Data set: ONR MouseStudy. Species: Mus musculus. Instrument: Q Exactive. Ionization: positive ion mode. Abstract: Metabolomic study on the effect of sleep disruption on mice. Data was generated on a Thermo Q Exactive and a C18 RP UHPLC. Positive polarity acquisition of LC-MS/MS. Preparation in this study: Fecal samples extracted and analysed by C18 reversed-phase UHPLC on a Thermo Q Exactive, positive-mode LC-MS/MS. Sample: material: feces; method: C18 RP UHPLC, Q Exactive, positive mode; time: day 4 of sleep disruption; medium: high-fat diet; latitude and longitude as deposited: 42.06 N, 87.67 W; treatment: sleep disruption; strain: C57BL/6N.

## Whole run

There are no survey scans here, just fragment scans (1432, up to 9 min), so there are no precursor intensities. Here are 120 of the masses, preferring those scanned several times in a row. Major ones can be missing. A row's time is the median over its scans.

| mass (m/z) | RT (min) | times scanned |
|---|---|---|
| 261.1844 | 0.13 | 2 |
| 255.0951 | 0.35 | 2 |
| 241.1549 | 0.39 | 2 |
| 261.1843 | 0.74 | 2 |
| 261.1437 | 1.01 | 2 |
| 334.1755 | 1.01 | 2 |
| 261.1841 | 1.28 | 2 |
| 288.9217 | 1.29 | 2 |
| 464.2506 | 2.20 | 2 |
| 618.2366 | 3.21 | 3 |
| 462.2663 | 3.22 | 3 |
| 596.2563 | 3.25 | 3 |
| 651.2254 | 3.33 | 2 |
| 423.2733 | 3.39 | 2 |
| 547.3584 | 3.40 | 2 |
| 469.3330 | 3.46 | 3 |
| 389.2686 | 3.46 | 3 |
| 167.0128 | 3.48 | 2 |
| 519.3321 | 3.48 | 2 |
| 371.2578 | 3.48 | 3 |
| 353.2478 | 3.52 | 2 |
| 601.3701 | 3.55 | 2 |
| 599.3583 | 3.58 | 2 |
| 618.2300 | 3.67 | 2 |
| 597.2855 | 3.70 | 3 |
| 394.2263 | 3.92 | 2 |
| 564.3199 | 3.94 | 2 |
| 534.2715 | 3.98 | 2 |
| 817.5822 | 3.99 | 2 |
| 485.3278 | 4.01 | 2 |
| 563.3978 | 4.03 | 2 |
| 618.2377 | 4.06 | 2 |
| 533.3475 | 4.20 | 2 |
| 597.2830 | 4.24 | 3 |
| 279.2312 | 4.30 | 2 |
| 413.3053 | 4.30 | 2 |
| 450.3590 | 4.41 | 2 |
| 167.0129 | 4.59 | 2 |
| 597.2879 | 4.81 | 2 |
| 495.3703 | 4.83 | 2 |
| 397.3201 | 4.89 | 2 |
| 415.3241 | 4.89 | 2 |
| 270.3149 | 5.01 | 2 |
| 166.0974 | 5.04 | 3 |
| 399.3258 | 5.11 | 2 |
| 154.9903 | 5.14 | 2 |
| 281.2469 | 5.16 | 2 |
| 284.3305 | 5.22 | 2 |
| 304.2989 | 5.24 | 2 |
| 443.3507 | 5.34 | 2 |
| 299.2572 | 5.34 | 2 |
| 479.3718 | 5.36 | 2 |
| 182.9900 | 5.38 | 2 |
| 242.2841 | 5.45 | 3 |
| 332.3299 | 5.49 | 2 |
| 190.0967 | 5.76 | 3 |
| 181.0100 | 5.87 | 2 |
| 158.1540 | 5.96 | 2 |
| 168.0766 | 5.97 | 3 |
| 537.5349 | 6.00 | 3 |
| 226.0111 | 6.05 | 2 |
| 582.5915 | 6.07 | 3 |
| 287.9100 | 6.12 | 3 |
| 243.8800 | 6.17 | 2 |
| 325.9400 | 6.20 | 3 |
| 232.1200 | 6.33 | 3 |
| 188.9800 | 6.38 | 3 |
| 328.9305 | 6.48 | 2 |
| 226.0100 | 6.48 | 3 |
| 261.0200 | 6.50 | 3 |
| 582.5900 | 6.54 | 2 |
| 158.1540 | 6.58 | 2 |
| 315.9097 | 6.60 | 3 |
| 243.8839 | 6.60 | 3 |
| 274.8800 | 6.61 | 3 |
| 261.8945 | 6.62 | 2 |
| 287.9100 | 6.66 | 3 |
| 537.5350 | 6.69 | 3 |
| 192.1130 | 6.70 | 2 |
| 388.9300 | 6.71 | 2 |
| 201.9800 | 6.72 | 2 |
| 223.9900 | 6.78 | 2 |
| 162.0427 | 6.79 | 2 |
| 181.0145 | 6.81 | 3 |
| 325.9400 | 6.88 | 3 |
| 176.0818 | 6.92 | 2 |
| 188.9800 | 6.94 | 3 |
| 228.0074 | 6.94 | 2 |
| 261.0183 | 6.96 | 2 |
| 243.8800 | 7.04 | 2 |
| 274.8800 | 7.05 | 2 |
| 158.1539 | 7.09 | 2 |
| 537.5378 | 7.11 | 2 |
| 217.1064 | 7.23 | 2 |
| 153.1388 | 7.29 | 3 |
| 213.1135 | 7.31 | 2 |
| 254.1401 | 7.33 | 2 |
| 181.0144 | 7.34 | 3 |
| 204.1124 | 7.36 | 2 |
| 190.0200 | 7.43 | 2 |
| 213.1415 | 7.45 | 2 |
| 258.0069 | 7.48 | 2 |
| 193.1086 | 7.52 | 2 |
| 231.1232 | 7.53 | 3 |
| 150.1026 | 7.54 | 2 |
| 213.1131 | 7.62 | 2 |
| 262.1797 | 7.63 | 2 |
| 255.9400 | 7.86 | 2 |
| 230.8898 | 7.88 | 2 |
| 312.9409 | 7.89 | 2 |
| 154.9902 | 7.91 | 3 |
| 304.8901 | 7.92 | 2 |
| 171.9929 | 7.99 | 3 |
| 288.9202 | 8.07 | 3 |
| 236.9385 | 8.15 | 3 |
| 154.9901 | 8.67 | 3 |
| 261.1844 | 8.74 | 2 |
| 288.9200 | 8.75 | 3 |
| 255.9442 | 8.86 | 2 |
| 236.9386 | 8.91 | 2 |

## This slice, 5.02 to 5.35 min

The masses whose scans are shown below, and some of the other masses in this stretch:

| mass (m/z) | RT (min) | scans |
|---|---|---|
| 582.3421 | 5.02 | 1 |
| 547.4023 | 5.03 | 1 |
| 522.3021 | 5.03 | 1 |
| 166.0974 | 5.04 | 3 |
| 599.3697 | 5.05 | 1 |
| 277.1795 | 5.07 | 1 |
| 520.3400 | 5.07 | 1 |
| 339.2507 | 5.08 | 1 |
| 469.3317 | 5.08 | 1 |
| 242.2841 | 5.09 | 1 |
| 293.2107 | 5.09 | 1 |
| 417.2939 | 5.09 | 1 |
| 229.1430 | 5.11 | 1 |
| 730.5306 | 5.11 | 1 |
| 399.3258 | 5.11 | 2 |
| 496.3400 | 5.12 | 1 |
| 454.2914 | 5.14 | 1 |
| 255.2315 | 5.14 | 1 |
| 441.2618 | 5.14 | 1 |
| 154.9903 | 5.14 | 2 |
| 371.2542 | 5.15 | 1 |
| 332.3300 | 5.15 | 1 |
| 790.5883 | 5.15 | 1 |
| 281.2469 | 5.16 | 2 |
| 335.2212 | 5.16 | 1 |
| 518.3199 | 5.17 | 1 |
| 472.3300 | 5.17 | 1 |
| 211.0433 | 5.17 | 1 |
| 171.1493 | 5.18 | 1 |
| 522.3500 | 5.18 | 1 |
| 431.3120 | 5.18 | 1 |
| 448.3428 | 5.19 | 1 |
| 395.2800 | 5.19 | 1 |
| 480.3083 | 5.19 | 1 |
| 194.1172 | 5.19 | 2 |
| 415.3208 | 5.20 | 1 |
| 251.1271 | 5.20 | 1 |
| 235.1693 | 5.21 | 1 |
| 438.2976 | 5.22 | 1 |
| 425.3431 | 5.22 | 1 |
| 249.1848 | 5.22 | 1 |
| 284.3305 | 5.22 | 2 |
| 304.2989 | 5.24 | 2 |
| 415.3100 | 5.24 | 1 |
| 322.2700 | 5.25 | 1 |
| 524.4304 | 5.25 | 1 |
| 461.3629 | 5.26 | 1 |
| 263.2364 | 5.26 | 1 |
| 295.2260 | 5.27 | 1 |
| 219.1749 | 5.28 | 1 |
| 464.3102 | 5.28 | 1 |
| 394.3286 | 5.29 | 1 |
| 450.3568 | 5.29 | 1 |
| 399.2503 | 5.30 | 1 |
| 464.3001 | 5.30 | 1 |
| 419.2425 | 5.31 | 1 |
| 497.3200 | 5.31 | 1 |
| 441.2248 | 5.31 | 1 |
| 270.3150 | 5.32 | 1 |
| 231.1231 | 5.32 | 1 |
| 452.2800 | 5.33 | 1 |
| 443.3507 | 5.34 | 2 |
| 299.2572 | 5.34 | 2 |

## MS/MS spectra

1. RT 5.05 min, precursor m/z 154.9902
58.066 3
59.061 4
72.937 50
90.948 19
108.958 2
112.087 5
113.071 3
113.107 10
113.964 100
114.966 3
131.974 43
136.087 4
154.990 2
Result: Reads as inorganic or metal-containing ion. (p = 0.80)

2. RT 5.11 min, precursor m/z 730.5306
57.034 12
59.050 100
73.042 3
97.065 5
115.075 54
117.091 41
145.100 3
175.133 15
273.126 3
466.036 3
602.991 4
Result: Ion formula probably C36H76NO13+. (p = 0.67).
Annotated peaks: 175.133 = C9H19O3+; 117.091 = C6H13O2+; 115.075 = C6H11O2+; 97.065 = C6H9O+; 59.050 = C3H7O+; 57.034 = C3H5O+
Candidates for C36H72O13 [M+NH4]+, with the chance of each: CC(O)COC(C)COC(C)COC(C)COC(C)COC(C)COC(C)COC(C)COC(C)COC(C)COC(C)COCC1CO1 (in silico): 0.12; other: 0.88

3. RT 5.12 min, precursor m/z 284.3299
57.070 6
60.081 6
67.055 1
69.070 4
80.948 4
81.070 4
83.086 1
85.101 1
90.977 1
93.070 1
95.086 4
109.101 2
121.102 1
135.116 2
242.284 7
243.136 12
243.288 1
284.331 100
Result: Ion formula probably C19H42N+. The call may need more than this one scan.

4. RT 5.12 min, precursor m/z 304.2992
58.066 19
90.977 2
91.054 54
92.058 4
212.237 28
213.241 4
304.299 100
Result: [M]+ of C21H38N; probably Benzododecinium, CCCCCCCCCCCC[N+](C)(C)Cc1ccccc1 or a near isomer. (p = 0.82).
Annotated peaks: 304.299 = C21H38N+ precursor; 212.237 = C14H30N+; 91.054 = C7H7+; 58.066 = C3H8N+

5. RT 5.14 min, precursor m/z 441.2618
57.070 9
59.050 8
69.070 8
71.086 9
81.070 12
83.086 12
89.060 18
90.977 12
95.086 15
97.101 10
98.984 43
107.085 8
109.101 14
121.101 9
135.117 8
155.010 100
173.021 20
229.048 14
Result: Tentatively the lipid LPG O-14:1 (C20H41O8P, [M+H]+). (p = 0.67).
Annotated peaks: 229.048 = C6H14O7P+; 173.021 = C3H10O6P+; 155.010 = C3H8O5P+; 135.117 = C10H15+; 121.101 = C9H13+; 109.101 = C8H13+; 107.085 = C8H11+; 98.984 = H4O4P+; 97.101 = C7H13+; 95.086 = C7H11+; 89.060 = C4H9O2+; 83.086 = C6H11+; 81.070 = C6H9+; 71.086 = C5H11+; 69.070 = C5H9+; 59.050 = C3H7O+; 57.070 = C4H9+

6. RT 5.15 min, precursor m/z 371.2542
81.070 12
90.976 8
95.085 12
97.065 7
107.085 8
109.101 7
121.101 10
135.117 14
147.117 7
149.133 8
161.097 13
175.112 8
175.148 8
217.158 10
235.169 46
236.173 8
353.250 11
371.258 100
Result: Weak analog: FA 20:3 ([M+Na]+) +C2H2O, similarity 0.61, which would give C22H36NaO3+. Candidate ion formulas, none certain: C19H35N2O5+, score 0.32. By mass alone: 149.133 C11H17+, 147.117 C11H15+, 135.117 C10H15+, 121.101 C9H13+, 109.101 C8H13+, 107.085 C8H11+, 95.085 C7H11+, 81.070 C6H9+.

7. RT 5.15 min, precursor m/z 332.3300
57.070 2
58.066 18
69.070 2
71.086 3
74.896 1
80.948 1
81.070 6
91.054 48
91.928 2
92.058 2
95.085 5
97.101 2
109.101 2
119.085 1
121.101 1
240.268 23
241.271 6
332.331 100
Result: [M]+ of C23H42N; probably Benzyl-dimethyl-tetradecylammonium, CCCCCCCCCCCCCC[N+](C)(C)Cc1ccccc1 or a near isomer. (p = 0.81). Likely class: Benzene and substituted derivatives.
Annotated peaks: 332.331 = C23H42N+ precursor; 240.268 = C16H34N+; 95.085 = C7H11+; 91.054 = C7H7+; 81.070 = C6H9+; 71.086 = C5H11+; 58.066 = C3H8N+

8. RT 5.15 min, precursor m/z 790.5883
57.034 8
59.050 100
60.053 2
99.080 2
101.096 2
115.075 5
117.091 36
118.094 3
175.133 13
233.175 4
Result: [M+NH4]+ of C39H80O14, probably CC(O)COC(C)COC(C)COC(C)COC(C)COC(C)COC(C)COC(C)COC(C)COC(C)COC(C)COC(C)COC(C)CO. (p = 0.77). Likely class: Organooxygen compounds.
Annotated peaks: 175.133 = C9H19O3+; 117.091 = C6H13O2+; 115.075 = C6H11O2+; 59.050 = C3H7O+; 57.034 = C3H5O+
Candidates for C39H80O14 [M+NH4]+, with the chance of each: CC(O)COC(C)COC(C)COC(C)COC(C)COC(C)COC(C)COC(C)COC(C)COC(C)COC(C)COC(C)COC(C)CO: 0.77; other: 0.23

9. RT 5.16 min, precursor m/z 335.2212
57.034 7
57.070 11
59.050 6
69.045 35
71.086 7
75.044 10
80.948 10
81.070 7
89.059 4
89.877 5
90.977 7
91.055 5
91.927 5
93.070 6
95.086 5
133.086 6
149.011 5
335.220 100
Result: Ion formula probably C20H31O4+. (p = 0.72).
Annotated peaks: 335.220 = C20H31O4+ precursor; 95.086 = C7H11+; 93.070 = C7H9+; 91.055 = C7H7+; 81.070 = C6H9+; 75.044 = C3H7O2+; 71.086 = C5H11+; 59.050 = C3H7O+; 57.070 = C4H9+; 57.034 = C3H5O+
Candidates for C20H30O4 [M+H]+, with the chance of each: (2-propanoyloxyphenyl) 9-methyldecanoate, CCC(=O)Oc1ccccc1OC(=O)CCCCCCCC(C)C: 0.08; (4-propanoyloxyphenyl) 9-methyldecanoate, CCC(=O)Oc1ccc(OC(=O)CCCCCCCC(C)C)cc1: 0.06; (2-propanoyloxyphenyl) undecanoate, CCCCCCCCCCC(=O)Oc1ccccc1OC(=O)CC: 0.04; other: 0.82

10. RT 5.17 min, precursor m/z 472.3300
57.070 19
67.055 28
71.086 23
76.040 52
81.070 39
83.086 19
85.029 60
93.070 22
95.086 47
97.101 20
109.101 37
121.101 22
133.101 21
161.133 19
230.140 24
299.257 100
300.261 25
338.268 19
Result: Ion formula probably C25H46NO7+. The call may need more than this one scan. (p = 0.56).
Annotated peaks: 338.268 = C20H36NO3+; 299.257 = C18H35O3+; 230.140 = C11H20NO4+; 161.133 = C12H17+; 133.101 = C10H13+; 121.101 = C9H13+; 109.101 = C8H13+; 97.101 = C7H13+; 95.086 = C7H11+; 93.070 = C7H9+; 85.029 = C4H5O2+; 83.086 = C6H11+; 81.070 = C6H9+; 71.086 = C5H11+; 67.055 = C5H7+; 57.070 = C4H9+

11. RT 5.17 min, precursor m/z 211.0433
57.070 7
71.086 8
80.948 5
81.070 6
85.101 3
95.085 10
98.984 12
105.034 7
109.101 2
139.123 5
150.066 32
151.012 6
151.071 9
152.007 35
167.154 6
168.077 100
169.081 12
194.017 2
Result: By mass alone: 81.070 C6H9+, 57.070 C4H9+.

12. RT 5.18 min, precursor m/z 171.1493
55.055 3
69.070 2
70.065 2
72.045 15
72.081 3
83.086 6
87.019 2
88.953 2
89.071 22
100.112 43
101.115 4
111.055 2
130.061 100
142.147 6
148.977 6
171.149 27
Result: C9H19N2O+; most likely C9H18N2O as [M+H]+. No structure assigned.

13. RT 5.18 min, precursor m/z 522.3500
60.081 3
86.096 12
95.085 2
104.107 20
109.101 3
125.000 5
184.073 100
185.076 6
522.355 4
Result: By mass alone: 104.107 C5H14NO+, 86.096 C5H12N+. Often a marker: 104.107 (choline); isomers are possible.

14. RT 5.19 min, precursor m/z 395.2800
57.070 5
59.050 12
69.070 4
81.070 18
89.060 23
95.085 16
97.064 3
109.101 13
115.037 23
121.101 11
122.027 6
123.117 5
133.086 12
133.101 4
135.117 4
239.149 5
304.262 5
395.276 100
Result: Ion formula probably C23H40NO2S+. What was isolated is the M+1 isotope of that ion. (p = 0.56)

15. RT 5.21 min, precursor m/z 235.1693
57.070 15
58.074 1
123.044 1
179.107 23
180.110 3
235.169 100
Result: [M+H]+ of C15H22O2, probably 3,5-Ditert-butyl-4-hydroxybenzaldehyde, CC(C)(C)c1cc(C=O)cc(C(C)(C)C)c1O. (p = 0.88).
Annotated peaks: 235.169 = C15H23O2+ precursor; 179.107 = C11H15O2+; 123.044 = C7H7O2+; 57.070 = C4H9+
Candidates for C15H22O2 [M+H]+, with the chance of each: 3,5-Ditert-butyl-4-hydroxybenzaldehyde, CC(C)(C)c1cc(C=O)cc(C(C)(C)C)c1O: 0.88; 3,5-Di-tert-butylsalicylaldehyde, CC(C)(C)c1cc(C=O)c(O)c(C(C)(C)C)c1: 0.06; other: 0.06

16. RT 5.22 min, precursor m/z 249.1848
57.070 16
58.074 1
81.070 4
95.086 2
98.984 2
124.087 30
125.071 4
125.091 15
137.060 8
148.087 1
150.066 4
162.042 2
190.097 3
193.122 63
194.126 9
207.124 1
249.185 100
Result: [M+H]+ of C16H24O2, probably 3',5'-Bis(tert-butyl)-4'-hydroxyacetophenone, CC(=O)c1cc(C(C)(C)C)c(O)c(C(C)(C)C)c1. (p = 0.71).
Annotated peaks: 249.185 = C16H25O2+ precursor; 193.122 = C12H17O2+; 137.060 = C8H9O2+; 81.070 = C6H9+; 57.070 = C4H9+
Candidates for C16H24O2 [M+H]+, with the chance of each: 3',5'-Bis(tert-butyl)-4'-hydroxyacetophenone, CC(=O)c1cc(C(C)(C)C)c(O)c(C(C)(C)C)c1: 0.71; methyl 3,5-ditert-butylbenzoate, COC(=O)c1cc(C(C)(C)C)cc(C(C)(C)C)c1: 0.06; 3,5-ditert-butyl-2-methoxybenzaldehyde, COc1c(C=O)cc(C(C)(C)C)cc1C(C)(C)C: 0.04; other: 0.19

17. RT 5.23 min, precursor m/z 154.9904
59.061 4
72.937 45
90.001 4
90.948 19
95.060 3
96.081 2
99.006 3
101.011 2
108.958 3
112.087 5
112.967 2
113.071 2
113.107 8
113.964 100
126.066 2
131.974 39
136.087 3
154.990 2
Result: Reads as inorganic or metal-containing ion. (p = 0.80)

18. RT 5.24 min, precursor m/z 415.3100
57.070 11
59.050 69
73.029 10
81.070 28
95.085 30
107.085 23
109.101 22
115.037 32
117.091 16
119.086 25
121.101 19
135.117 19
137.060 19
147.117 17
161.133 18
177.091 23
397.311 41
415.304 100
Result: By mass alone: 161.133 C12H17+, 147.117 C11H15+, 135.117 C10H15+, 121.101 C9H13+, 119.086 C9H11+, 109.101 C8H13+, 107.085 C8H11+, 95.085 C7H11+, 81.070 C6H9+, 73.029 C3H5O2+, 59.050 C3H7O+, 57.070 C4H9+.

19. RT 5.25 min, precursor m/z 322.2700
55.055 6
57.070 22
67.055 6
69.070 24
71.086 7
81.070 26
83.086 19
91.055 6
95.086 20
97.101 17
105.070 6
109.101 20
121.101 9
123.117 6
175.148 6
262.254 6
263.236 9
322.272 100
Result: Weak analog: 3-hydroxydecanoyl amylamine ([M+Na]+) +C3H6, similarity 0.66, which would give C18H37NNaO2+. By mass alone: 121.101 C9H13+, 109.101 C8H13+, 105.070 C8H9+, 97.101 C7H13+, 95.086 C7H11+, 91.055 C7H7+, 83.086 C6H11+, 81.070 C6H9+, 71.086 C5H11+, 69.070 C5H9+, 67.055 C5H7+, 57.070 C4H9+, 55.055 C4H7+. Often a marker: 91.055 (benzyl or tropylium); isomers are possible.

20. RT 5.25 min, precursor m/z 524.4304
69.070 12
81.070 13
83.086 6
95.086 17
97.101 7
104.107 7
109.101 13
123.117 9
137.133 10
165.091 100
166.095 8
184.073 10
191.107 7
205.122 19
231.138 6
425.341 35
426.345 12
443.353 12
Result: C31H58NO5+; most likely C31H54O5 as [M+NH4]+. No structure assigned. (p = 0.80).
Annotated peaks: 443.353 = C29H47O3+; 425.341 = C29H45O2+; 231.138 = C15H19O2+; 205.122 = C13H17O2+; 191.107 = C12H15O2+; 165.091 = C10H13O2+; 137.133 = C10H17+; 123.117 = C9H15+; 109.101 = C8H13+; 97.101 = C7H13+; 95.086 = C7H11+; 83.086 = C6H11+; 81.070 = C6H9+; 69.070 = C5H9+

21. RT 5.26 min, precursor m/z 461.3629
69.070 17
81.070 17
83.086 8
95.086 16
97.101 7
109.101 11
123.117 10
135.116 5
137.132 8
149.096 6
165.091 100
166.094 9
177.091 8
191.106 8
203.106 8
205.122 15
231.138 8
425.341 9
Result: Tentatively 13'-carboxy-alpha-tocopherol, Cc1c(C)c2c(c(C)c1O)CCC(C)(CCCC(C)CCCC(C)CCCC(C)C(=O)O)O2 or a related isomer (C29H48O4, [M+H]+). (p = 0.53). Likely class: Prenol lipids.
Annotated peaks: 425.341 = C29H45O2+; 231.138 = C15H19O2+; 205.122 = C13H17O2+; 203.106 = C13H15O2+; 191.106 = C12H15O2+; 177.091 = C11H13O2+; 165.091 = C10H13O2+; 149.096 = C10H13O+; 137.132 = C10H17+; 135.116 = C10H15+; 123.117 = C9H15+; 109.101 = C8H13+; 97.101 = C7H13+; 95.086 = C7H11+; 83.086 = C6H11+; 81.070 = C6H9+; 69.070 = C5H9+

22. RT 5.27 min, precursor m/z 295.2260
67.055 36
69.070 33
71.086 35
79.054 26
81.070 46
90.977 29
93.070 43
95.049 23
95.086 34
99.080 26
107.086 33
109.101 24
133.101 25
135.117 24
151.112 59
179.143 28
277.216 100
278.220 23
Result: C18H31O3+; most likely C18H30O3 as [M+H]+. No structure assigned. (p = 0.98). Likely class: Fatty Acyls.
Annotated peaks: 277.216 = C18H29O2+; 179.143 = C12H19O+; 151.112 = C10H15O+; 135.117 = C10H15+; 133.101 = C10H13+; 109.101 = C8H13+; 107.086 = C8H11+; 99.080 = C6H11O+; 95.086 = C7H11+; 95.049 = C6H7O+; 93.070 = C7H9+; 81.070 = C6H9+; 79.054 = C6H7+; 71.086 = C5H11+; 69.070 = C5H9+; 67.055 = C5H7+

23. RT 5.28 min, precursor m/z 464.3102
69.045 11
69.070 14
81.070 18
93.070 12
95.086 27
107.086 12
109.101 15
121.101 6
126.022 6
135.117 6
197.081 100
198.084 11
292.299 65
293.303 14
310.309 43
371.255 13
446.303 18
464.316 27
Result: Ion formula probably C23H47NO6P+. This scan alone may not settle the call. (p = 0.83).
Annotated peaks: 464.316 = C23H47NO6P+ precursor; 446.303 = C23H45NO5P+; 371.255 = C17H40O6P+; 310.309 = C20H40NO+; 292.299 = C20H38N+; 135.117 = C10H15+; 121.101 = C9H13+; 109.101 = C8H13+; 107.086 = C8H11+; 95.086 = C7H11+; 93.070 = C7H9+; 81.070 = C6H9+; 69.070 = C5H9+

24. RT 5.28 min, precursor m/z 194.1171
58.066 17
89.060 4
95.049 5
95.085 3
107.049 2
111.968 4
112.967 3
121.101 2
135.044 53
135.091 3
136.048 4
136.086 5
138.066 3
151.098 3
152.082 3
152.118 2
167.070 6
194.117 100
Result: C11H16NO2+; most likely C11H15NO2 as [M+H]+. No structure assigned. (p = 0.85).
Annotated peaks: 194.117 = C11H16NO2+ precursor; 135.044 = C8H7O2+; 121.101 = C9H13+; 107.049 = C7H7O+; 95.085 = C7H11+; 95.049 = C6H7O+; 58.066 = C3H8N+

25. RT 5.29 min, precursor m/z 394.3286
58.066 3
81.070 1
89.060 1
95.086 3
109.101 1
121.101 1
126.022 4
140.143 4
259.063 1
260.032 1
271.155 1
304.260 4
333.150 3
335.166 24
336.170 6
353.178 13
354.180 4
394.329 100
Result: Composition C22H45NNaO3+; not identified further. Another ion of the same compound would help confirm this.

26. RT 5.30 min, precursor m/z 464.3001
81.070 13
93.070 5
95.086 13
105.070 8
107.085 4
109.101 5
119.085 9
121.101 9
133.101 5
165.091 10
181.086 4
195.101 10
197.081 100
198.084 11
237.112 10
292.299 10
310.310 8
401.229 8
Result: C26H42NO6+; most likely C26H38O6 as [M+NH4]+. No structure assigned. (p = 0.74).
Annotated peaks: 292.299 = C20H38N+; 237.112 = C13H17O4+; 197.081 = C10H13O4+; 195.101 = C11H15O3+; 181.086 = C10H13O3+; 165.091 = C10H13O2+; 133.101 = C10H13+; 121.101 = C9H13+; 119.085 = C9H11+; 109.101 = C8H13+; 107.085 = C8H11+; 105.070 = C8H9+; 95.086 = C7H11+; 93.070 = C7H9+; 81.070 = C6H9+

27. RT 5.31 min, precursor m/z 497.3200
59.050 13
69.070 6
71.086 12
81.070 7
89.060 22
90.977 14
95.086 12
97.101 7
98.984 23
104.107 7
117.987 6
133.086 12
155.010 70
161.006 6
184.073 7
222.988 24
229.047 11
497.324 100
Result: Tentatively the lipid LPG O-18:1 (C24H49O8P, [M+H]+). This scan alone may not settle the call. (p = 0.58).
Annotated peaks: 497.324 = C24H50O8P+ precursor; 229.047 = C6H14O7P+; 155.010 = C3H8O5P+; 133.086 = C6H13O3+; 98.984 = H4O4P+; 97.101 = C7H13+; 95.086 = C7H11+; 89.060 = C4H9O2+; 81.070 = C6H9+; 71.086 = C5H11+; 69.070 = C5H9+; 59.050 = C3H7O+

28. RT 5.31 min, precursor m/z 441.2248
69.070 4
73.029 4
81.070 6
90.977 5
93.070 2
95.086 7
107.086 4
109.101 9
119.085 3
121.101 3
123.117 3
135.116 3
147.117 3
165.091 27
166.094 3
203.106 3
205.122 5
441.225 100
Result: Ion formula probably C24H34NaO6+. (p = 0.53).
Annotated peaks: 441.225 = C24H34NaO6+ precursor; 205.122 = C13H17O2+; 203.106 = C13H15O2+; 165.091 = C10H13O2+; 147.117 = C11H15+; 135.116 = C10H15+; 123.117 = C9H15+; 121.101 = C9H13+; 119.085 = C9H11+; 109.101 = C8H13+; 107.086 = C8H11+; 95.086 = C7H11+; 93.070 = C7H9+; 81.070 = C6H9+; 73.029 = C3H5O2+; 69.070 = C5H9+

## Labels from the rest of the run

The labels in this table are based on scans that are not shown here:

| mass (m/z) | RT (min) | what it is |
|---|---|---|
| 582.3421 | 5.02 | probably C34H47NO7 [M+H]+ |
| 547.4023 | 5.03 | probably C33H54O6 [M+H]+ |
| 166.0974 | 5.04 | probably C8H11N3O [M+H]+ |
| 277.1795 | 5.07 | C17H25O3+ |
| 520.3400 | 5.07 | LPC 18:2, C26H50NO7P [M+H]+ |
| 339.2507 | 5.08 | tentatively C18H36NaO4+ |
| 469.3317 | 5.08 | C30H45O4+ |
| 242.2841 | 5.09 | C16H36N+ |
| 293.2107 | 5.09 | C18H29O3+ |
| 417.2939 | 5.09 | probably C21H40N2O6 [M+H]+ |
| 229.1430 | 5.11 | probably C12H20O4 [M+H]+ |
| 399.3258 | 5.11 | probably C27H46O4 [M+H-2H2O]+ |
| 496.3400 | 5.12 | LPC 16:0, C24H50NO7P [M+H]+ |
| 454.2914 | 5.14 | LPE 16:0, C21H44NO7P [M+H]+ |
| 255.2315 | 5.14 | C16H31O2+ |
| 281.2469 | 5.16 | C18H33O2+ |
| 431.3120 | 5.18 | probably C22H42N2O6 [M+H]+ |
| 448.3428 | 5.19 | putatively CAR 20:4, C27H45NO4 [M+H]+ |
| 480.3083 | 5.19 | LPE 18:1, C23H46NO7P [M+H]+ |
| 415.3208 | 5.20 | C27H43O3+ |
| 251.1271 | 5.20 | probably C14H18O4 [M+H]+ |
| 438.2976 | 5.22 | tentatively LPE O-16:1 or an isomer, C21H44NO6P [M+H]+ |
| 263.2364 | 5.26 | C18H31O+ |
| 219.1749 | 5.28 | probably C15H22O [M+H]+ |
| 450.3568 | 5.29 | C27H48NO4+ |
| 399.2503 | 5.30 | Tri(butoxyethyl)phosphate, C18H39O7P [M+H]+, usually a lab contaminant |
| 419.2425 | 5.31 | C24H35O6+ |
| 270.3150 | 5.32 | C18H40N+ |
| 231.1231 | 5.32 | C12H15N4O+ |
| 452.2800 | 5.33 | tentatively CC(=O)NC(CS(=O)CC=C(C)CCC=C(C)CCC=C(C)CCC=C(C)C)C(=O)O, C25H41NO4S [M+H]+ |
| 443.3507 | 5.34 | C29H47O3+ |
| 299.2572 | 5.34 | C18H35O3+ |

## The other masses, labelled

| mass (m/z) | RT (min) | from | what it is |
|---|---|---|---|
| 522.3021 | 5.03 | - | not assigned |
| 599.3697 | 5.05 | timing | probably [M+NH4]+ of the molecule that gives 582.3421 (C34H47NO7) |
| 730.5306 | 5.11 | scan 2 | tentatively C36H76NO13+ |
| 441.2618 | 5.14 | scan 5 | tentatively LPG O-14:1, C20H41O8P [M+H]+ |
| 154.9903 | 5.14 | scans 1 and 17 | probably an inorganic or metal-containing ion |
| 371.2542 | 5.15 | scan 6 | not assigned |
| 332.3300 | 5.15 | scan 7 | likely Benzyl-dimethyl-tetradecylammonium or an isomer, C23H42N [M]+, usually a lab contaminant |
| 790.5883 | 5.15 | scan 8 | likely CC(O)COC(C)COC(C)COC(C)COC(C)COC(C)COC(C)COC(C)COC(C)COC(C)COC(C)COC(C)COC(C)CO, C39H80O14 [M+NH4]+, usually a lab contaminant |
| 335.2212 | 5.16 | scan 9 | tentatively C20H31O4+ |
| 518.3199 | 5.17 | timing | probably [M+Na]+ of the molecule that gives 496.3400 (LPC 16:0) |
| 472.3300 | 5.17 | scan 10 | tentatively C25H46NO7+ |
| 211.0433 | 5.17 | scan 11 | not assigned |
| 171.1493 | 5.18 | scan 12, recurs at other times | probably C9H18N2O [M+H]+ (perhaps background, or a peak's tail) |
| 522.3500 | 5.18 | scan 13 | not assigned |
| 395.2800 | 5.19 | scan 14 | perhaps an isotope peak of C23H40NO2S+ |
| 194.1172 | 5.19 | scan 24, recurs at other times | probably C11H15NO2 [M+H]+ (perhaps background, or a peak's tail) |
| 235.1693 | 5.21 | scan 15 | likely 3,5-Ditert-butyl-4-hydroxybenzaldehyde, C15H22O2 [M+H]+, usually a lab contaminant |
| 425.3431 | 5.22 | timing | probably [M+H-2H2O]+ of the molecule that gives 461.3629 (tentatively 13'-carboxy-alpha-tocopherol or an isomer) |
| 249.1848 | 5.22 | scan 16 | likely 3',5'-Bis(tert-butyl)-4'-hydroxyacetophenone, C16H24O2 [M+H]+, usually a lab contaminant |
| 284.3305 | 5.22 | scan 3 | tentatively C19H42N+ |
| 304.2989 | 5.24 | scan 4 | likely Benzododecinium or an isomer, C21H38N [M]+, usually a lab contaminant |
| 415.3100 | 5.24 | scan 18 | not assigned |
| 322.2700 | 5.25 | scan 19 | not assigned |
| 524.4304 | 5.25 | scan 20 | probably C31H54O5 [M+NH4]+ |
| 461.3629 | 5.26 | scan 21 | tentatively 13'-carboxy-alpha-tocopherol or an isomer, C29H48O4 [M+H]+ |
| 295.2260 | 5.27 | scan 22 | probably C18H30O3 [M+H]+ |
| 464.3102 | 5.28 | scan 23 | tentatively C23H47NO6P+ |
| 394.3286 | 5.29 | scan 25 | probably C22H45NNaO3+ |
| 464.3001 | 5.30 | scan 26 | probably C26H38O6 [M+NH4]+ |
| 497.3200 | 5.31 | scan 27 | tentatively LPG O-18:1, C24H49O8P [M+H]+ |
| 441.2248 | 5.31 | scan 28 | tentatively C24H34NaO6+ |

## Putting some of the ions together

- At 5.02 min, 2 masses probably come from one molecule, C34H47NO7: 582.3421 [M+H]+ and 599.3697 [M+NH4]+.
- At 5.12 min, 2 masses probably come from one molecule, LPC 16:0 (C24H50NO7P): 496.3400 [M+H]+ and 518.3199 [M+Na]+.
- At 5.26 min, 2 masses probably come from one molecule, tentatively 13'-carboxy-alpha-tocopherol or an isomer (C29H48O4): 461.3629 [M+H]+ and 425.3431 [M+H-2H2O]+.